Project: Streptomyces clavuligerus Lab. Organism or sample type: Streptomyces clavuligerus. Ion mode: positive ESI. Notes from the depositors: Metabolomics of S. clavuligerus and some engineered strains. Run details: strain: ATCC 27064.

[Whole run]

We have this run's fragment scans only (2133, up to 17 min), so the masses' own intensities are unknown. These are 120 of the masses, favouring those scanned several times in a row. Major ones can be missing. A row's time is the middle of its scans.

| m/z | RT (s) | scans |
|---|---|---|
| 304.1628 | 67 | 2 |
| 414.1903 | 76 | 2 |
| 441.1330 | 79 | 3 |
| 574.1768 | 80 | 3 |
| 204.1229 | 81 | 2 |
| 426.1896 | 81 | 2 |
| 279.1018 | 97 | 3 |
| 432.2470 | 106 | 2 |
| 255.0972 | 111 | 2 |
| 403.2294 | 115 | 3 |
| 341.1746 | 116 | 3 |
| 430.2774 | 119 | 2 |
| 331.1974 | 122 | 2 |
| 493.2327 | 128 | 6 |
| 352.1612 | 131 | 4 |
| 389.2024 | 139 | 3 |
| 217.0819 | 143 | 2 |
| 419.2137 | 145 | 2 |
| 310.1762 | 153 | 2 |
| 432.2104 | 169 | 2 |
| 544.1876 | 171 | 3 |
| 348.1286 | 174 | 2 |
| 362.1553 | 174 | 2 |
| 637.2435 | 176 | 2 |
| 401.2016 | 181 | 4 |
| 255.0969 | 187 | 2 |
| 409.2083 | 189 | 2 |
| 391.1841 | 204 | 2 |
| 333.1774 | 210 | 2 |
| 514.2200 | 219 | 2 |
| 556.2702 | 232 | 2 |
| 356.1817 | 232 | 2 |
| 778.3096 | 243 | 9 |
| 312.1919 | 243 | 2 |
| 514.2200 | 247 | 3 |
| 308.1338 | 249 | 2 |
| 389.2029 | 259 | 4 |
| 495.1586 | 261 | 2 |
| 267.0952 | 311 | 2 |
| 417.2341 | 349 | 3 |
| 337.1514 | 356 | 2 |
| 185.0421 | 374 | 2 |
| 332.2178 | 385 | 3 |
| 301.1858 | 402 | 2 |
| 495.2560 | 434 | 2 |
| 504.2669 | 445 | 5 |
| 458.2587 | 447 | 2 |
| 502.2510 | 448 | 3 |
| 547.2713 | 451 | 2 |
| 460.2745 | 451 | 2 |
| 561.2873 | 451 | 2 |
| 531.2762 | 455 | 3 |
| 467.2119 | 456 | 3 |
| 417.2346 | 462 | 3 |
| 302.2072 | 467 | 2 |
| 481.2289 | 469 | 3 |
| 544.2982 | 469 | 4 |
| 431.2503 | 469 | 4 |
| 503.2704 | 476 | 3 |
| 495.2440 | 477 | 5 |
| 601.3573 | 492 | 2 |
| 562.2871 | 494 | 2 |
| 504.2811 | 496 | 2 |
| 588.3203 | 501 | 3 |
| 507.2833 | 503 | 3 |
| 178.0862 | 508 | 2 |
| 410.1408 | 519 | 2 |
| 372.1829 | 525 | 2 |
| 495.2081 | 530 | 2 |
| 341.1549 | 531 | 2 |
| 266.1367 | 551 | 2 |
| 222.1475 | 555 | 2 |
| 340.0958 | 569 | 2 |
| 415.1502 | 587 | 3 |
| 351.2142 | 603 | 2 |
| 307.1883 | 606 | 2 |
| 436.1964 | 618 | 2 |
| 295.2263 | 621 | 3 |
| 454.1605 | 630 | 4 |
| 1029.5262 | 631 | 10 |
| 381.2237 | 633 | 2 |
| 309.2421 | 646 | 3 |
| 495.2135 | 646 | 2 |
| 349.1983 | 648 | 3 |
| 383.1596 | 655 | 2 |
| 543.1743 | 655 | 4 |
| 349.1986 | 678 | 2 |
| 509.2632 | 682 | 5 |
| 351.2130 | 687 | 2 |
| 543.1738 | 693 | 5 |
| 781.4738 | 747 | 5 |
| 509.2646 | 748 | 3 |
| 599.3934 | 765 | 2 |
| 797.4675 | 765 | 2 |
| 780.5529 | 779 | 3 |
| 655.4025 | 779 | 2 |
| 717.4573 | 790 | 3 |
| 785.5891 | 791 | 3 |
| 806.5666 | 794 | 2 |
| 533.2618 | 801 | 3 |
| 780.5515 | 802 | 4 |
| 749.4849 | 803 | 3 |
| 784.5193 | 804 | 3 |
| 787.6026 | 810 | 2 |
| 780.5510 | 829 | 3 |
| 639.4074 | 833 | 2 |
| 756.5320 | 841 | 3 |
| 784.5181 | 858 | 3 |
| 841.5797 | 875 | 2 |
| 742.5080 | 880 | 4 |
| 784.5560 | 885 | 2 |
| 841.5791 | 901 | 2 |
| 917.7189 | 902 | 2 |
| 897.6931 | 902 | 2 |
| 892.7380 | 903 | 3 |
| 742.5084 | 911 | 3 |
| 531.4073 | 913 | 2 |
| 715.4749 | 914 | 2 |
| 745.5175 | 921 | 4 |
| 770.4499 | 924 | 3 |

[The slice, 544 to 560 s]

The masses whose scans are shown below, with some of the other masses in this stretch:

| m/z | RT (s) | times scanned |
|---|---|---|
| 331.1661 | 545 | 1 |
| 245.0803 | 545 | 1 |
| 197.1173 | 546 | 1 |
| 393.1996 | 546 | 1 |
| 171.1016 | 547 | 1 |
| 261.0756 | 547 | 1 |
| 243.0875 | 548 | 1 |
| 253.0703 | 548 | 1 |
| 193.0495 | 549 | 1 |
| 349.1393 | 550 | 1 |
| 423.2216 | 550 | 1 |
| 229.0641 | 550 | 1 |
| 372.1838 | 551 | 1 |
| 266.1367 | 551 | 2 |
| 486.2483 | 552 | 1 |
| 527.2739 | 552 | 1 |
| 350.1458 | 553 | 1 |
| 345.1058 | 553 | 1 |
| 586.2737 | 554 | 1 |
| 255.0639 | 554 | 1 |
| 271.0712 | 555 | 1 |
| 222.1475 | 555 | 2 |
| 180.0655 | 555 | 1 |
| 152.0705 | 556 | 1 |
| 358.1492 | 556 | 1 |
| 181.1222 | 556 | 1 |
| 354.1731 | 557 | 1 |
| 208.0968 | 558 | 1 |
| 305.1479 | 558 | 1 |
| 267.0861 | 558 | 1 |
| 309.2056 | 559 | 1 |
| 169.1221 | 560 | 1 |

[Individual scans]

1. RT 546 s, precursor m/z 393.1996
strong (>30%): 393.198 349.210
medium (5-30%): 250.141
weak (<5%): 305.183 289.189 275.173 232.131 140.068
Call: Ion C18H30N2NaO6+, likely [M+Na]+ of C18H30N2O6; structure open. Likely class: Carboxylic acids and derivatives.

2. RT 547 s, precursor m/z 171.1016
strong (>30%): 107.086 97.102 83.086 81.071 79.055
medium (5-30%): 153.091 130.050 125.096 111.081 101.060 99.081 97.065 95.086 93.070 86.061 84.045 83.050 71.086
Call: Fragment formulas: 107.086 C8H11+, 97.102 C7H13+, 93.070 C7H9+, 83.086 C6H11+, 81.071 C6H9+, 79.055 C6H7+. Ion C9H15O3+, likely [M+H]+ of C9H14O3; structure open.

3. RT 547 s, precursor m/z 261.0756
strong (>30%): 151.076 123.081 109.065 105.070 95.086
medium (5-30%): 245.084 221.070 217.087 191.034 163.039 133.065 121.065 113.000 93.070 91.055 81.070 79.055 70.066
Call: C14H13O5+ fits the precursor's mass; [M+H]+ of C14H12O5. Structure not assigned.

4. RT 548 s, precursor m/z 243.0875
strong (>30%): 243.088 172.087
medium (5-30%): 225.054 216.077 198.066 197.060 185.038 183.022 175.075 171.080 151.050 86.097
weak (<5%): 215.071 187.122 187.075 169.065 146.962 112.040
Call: Peaks explained: 216.077 C11H10N3O2+, 198.066 C11H8N3O+, 172.087 C10H10N3+, 151.050 C7H7N2O2+, 112.040 C5H6NO2+. Tentatively lumichrome, Cc1cc2nc3[nH]c(=O)[nH]c(=O)c3nc2cc1C (C12H10N4O2, [M+H]+). Likely class: Pteridines and derivatives.
Possible structures for C12H10N4O2 [M+H]+ (probability):
- lumichrome, Cc1cc2nc3[nH]c(=O)[nH]c(=O)c3nc2cc1C: 58%
- 9,10-dimethylbenzo[g]pteridine-2,4-dione, Cc1cccc2nc3c(=O)[nH]c(=O)nc-3n(C)c12: 10%
- none of these: 32%

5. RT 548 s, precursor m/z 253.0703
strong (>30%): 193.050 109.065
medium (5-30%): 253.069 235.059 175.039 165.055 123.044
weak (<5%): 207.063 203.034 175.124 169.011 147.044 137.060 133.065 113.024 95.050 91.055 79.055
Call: Fragments: 193.050 C10H9O4+, 165.055 C9H9O3+, 109.065 C7H9O+. Ion C12H13O6+, likely [M+H]+ of C12H12O6; structure open.

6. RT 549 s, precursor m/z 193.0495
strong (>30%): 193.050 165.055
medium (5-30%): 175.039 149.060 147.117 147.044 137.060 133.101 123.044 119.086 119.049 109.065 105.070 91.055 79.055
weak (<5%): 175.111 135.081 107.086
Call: Composition C10H9O4+; not identified further.

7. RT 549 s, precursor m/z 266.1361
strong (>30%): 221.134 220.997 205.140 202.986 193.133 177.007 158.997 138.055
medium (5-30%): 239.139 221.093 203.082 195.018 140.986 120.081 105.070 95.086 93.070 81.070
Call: By mass alone: 95.086 C7H11+, 93.070 C7H9+, 81.070 C6H9+.

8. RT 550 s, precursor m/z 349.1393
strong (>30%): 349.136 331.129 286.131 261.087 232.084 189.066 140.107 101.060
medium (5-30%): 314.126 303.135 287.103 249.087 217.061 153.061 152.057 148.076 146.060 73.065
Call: Reads as metal adduct ion.

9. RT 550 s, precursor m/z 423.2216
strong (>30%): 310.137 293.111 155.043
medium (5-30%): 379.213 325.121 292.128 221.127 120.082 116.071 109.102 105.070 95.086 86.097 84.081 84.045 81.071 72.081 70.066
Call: By mass alone: 116.071 C5H10NO2+, 95.086 C7H11+, 86.097 C5H12N+, 84.081 C5H10N+, 84.045 C4H6NO+. Possible markers: 86.097 (leucine or isoleucine immonium).

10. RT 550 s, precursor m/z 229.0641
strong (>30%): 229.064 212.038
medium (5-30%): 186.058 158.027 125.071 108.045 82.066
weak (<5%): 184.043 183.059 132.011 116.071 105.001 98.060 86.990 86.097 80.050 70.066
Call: Composition C9H13N2O3S+; not identified further. Likely class: Carboxylic acids and derivatives.

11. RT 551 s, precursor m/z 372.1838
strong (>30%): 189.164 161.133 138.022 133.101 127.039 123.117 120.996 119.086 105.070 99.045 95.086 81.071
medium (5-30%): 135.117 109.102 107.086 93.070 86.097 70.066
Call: Ion formula probably C18H30NO5S+. Another ion of the same compound would help confirm this.

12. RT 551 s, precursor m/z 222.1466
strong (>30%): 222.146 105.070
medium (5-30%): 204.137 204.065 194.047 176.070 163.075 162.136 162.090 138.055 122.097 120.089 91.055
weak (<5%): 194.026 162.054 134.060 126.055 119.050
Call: Ion formula probably C11H21NNaO2+. Another ion of the same compound would help confirm this.

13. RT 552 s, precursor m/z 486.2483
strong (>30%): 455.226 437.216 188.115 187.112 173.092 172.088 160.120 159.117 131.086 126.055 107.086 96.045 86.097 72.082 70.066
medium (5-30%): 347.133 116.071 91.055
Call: Ion formula probably C27H36NO7+.

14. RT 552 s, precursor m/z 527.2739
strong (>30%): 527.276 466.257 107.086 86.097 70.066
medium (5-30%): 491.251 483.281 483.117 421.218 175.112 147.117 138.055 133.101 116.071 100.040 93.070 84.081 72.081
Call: Ion formula probably C29H39N2O7+. This scan alone may not settle the call.

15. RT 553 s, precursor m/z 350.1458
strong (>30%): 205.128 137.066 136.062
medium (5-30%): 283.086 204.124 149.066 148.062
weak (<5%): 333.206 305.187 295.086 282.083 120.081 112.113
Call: Ion C15H20N5O5+, likely [M+H]+ of C15H19N5O5; structure open.
Possible structures for C15H19N5O5 [M+H]+ (probability):
- CC(C)=CCNc1ncnc2c1ncn2C1OC(C(=O)O)C(O)C1O (in silico): 16%
- none of these: 84%

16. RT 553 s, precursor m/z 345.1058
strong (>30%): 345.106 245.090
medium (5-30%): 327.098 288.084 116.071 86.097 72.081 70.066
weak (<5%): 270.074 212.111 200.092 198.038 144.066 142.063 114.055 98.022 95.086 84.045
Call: Assigned product ions: 245.090 C11H14N2NaO3+, 116.071 C5H10NO2+, 86.097 C5H12N+, 70.066 C4H8N+. Ion C15H18N2NaO6+, likely [M+Na]+ of C15H18N2O6; structure open. Likely class: Carboxylic acids and derivatives.
Possible structures for C15H18N2O6 [M+Na]+ (probability):
- O=C(O)CCC(=O)NC(Cc1ccccc1)C(=O)NCC(=O)O (in silico): 19%
- none of these: 81%

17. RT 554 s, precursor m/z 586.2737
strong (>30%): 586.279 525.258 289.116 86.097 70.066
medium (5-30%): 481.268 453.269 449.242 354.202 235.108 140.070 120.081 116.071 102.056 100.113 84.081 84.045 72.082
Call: By mass alone: 120.081 C8H10N+, 116.071 C5H10NO2+, 100.113 C6H14N+, 86.097 C5H12N+, 84.081 C5H10N+. Possible markers: 86.097 (leucine or isoleucine immonium).

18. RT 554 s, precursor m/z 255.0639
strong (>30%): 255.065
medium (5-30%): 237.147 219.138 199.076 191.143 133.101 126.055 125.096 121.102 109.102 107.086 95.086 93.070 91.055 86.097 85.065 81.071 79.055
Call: Tentative formulas, best first: C9H12N4O3P+ 0.36. By mass alone: 126.055 C6H8NO2+, 95.086 C7H11+, 93.070 C7H9+, 86.097 C5H12N+, 81.071 C6H9+. Possible markers: 86.097 (leucine or isoleucine immonium).

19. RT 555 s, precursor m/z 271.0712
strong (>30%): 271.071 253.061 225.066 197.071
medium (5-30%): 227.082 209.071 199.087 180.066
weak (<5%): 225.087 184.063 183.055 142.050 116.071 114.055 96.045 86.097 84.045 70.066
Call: Assigned product ions: 253.061 C14H9N2O3+, 197.071 C12H9N2O+. Ion C14H11N2O4+, likely [M+H]+ of C14H10N2O4; structure open.

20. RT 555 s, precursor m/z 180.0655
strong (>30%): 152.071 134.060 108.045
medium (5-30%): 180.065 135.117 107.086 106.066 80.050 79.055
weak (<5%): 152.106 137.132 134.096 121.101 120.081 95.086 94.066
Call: Composition C9H10NO3+; not identified further.
Possible structures (probability):
- alapyridaine, CC(C(=O)[O-])[n+]1cc(O)ccc1CO as [M+H-H2O]+: 4%
- 2-[2-formyl-5-(hydroxymethyl)pyrrol-1-yl]propanoic acid, CC(C(=O)O)n1c(C=O)ccc1CO as [M+H-H2O]+ (in silico): 4%
- CC1C(=O)OCc2ccc(C=O)n21 as [M+H]+: 3%
- none of these: 89%

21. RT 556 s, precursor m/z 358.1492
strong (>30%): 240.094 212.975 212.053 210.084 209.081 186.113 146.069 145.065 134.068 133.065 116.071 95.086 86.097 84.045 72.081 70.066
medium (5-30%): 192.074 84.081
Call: By mass alone: 116.071 C5H10NO2+, 95.086 C7H11+, 86.097 C5H12N+, 84.081 C5H10N+. Possible markers: 86.097 (leucine or isoleucine immonium), 84.081 (lysine or pipecolate immonium).

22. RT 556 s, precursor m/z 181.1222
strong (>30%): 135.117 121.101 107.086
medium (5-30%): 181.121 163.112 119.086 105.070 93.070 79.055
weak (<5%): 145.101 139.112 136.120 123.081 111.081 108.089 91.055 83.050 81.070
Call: Neutral losses: C3H6O2 (methyl acetate or propionic acid) to 107.086. [M+H]+ of C11H16O2. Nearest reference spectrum Dihydroactinidiolide, CC1(C)CCCC2(C)OC(=O)C=C12; the fit is partial, so an isomer is as likely.

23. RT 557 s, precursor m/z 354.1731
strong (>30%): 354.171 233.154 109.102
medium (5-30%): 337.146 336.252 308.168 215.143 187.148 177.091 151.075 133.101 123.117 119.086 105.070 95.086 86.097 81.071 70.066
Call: Tentative formulas, best first: C18H28NO4S+ 0.85. If right, neutral C18H27NO4S, [M+H]+. Losses from the precursor: CH2O2 to 308.168. By mass alone: 119.086 C9H11+, 109.102 C8H13+, 105.070 C8H9+, 95.086 C7H11+, 81.071 C6H9+.

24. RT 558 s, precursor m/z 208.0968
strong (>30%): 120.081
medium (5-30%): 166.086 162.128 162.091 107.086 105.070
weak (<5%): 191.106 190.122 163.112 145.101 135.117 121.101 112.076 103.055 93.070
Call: Losses: C2H2O (ketene) to 166.086. Characteristic ions: 120.081 phenylalanine immonium. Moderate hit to N-acetylphenylalanine, CC(=O)NC(Cc1ccccc1)C(=O)O; C11H13NO3 as [M+H]+. The formula is firmer than the structure.

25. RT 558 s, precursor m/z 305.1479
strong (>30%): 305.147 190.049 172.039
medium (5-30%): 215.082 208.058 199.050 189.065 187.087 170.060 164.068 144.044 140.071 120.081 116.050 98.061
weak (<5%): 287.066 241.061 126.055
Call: By mass alone: 140.071 C7H10NO2+, 126.055 C6H8NO2+, 120.081 C8H10N+, 98.061 C5H8NO+. Possible markers: 120.081 (phenylalanine immonium).

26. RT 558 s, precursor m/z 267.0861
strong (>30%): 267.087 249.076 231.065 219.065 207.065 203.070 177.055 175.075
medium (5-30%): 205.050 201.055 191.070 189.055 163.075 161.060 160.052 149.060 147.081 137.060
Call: Fragments: 219.065 C12H11O4+, 177.055 C10H9O3+. Composition C13H15O6+; not identified further.

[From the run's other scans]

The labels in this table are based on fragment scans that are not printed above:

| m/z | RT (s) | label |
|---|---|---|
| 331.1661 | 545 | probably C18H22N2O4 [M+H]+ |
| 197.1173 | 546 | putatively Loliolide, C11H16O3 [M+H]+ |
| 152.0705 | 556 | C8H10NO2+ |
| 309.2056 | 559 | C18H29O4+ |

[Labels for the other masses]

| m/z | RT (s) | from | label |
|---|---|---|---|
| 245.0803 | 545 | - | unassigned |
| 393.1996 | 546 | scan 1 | probably C18H30N2O6 [M+Na]+ |
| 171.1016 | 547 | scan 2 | probably C9H14O3 [M+H]+ |
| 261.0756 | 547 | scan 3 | probably C14H12O5 [M+H]+ |
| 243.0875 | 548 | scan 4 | tentatively lumichrome, C12H10N4O2 [M+H]+ |
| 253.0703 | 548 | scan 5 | probably C12H12O6 [M+H]+ |
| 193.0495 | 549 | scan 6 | C10H9O4+ |
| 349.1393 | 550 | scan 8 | probably a metal adduct ion |
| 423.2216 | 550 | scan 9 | unassigned |
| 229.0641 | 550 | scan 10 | C9H13N2O3S+ |
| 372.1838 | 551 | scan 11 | tentatively C18H30NO5S+ |
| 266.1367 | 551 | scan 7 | unassigned |
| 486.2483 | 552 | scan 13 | tentatively C27H36NO7+ |
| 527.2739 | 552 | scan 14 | tentatively C29H39N2O7+ |
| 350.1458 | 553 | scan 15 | probably C15H19N5O5 [M+H]+ |
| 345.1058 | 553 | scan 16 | probably C15H18N2O6 [M+Na]+ |
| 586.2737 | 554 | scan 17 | unassigned |
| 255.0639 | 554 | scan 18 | unassigned |
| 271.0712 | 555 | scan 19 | probably C14H10N2O4 [M+H]+ |
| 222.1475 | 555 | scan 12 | tentatively C11H21NNaO2+ |
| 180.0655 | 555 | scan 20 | C9H10NO3+ |
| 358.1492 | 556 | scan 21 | unassigned |
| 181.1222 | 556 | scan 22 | tentatively Dihydroactinidiolide or an isomer, C11H16O2 [M+H]+ |
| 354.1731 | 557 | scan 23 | unassigned |
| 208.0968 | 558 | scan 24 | tentatively N-acetylphenylalanine or an isomer, C11H13NO3 [M+H]+ |
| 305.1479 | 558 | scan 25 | unassigned |
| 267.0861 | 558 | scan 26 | C13H15O6+ |
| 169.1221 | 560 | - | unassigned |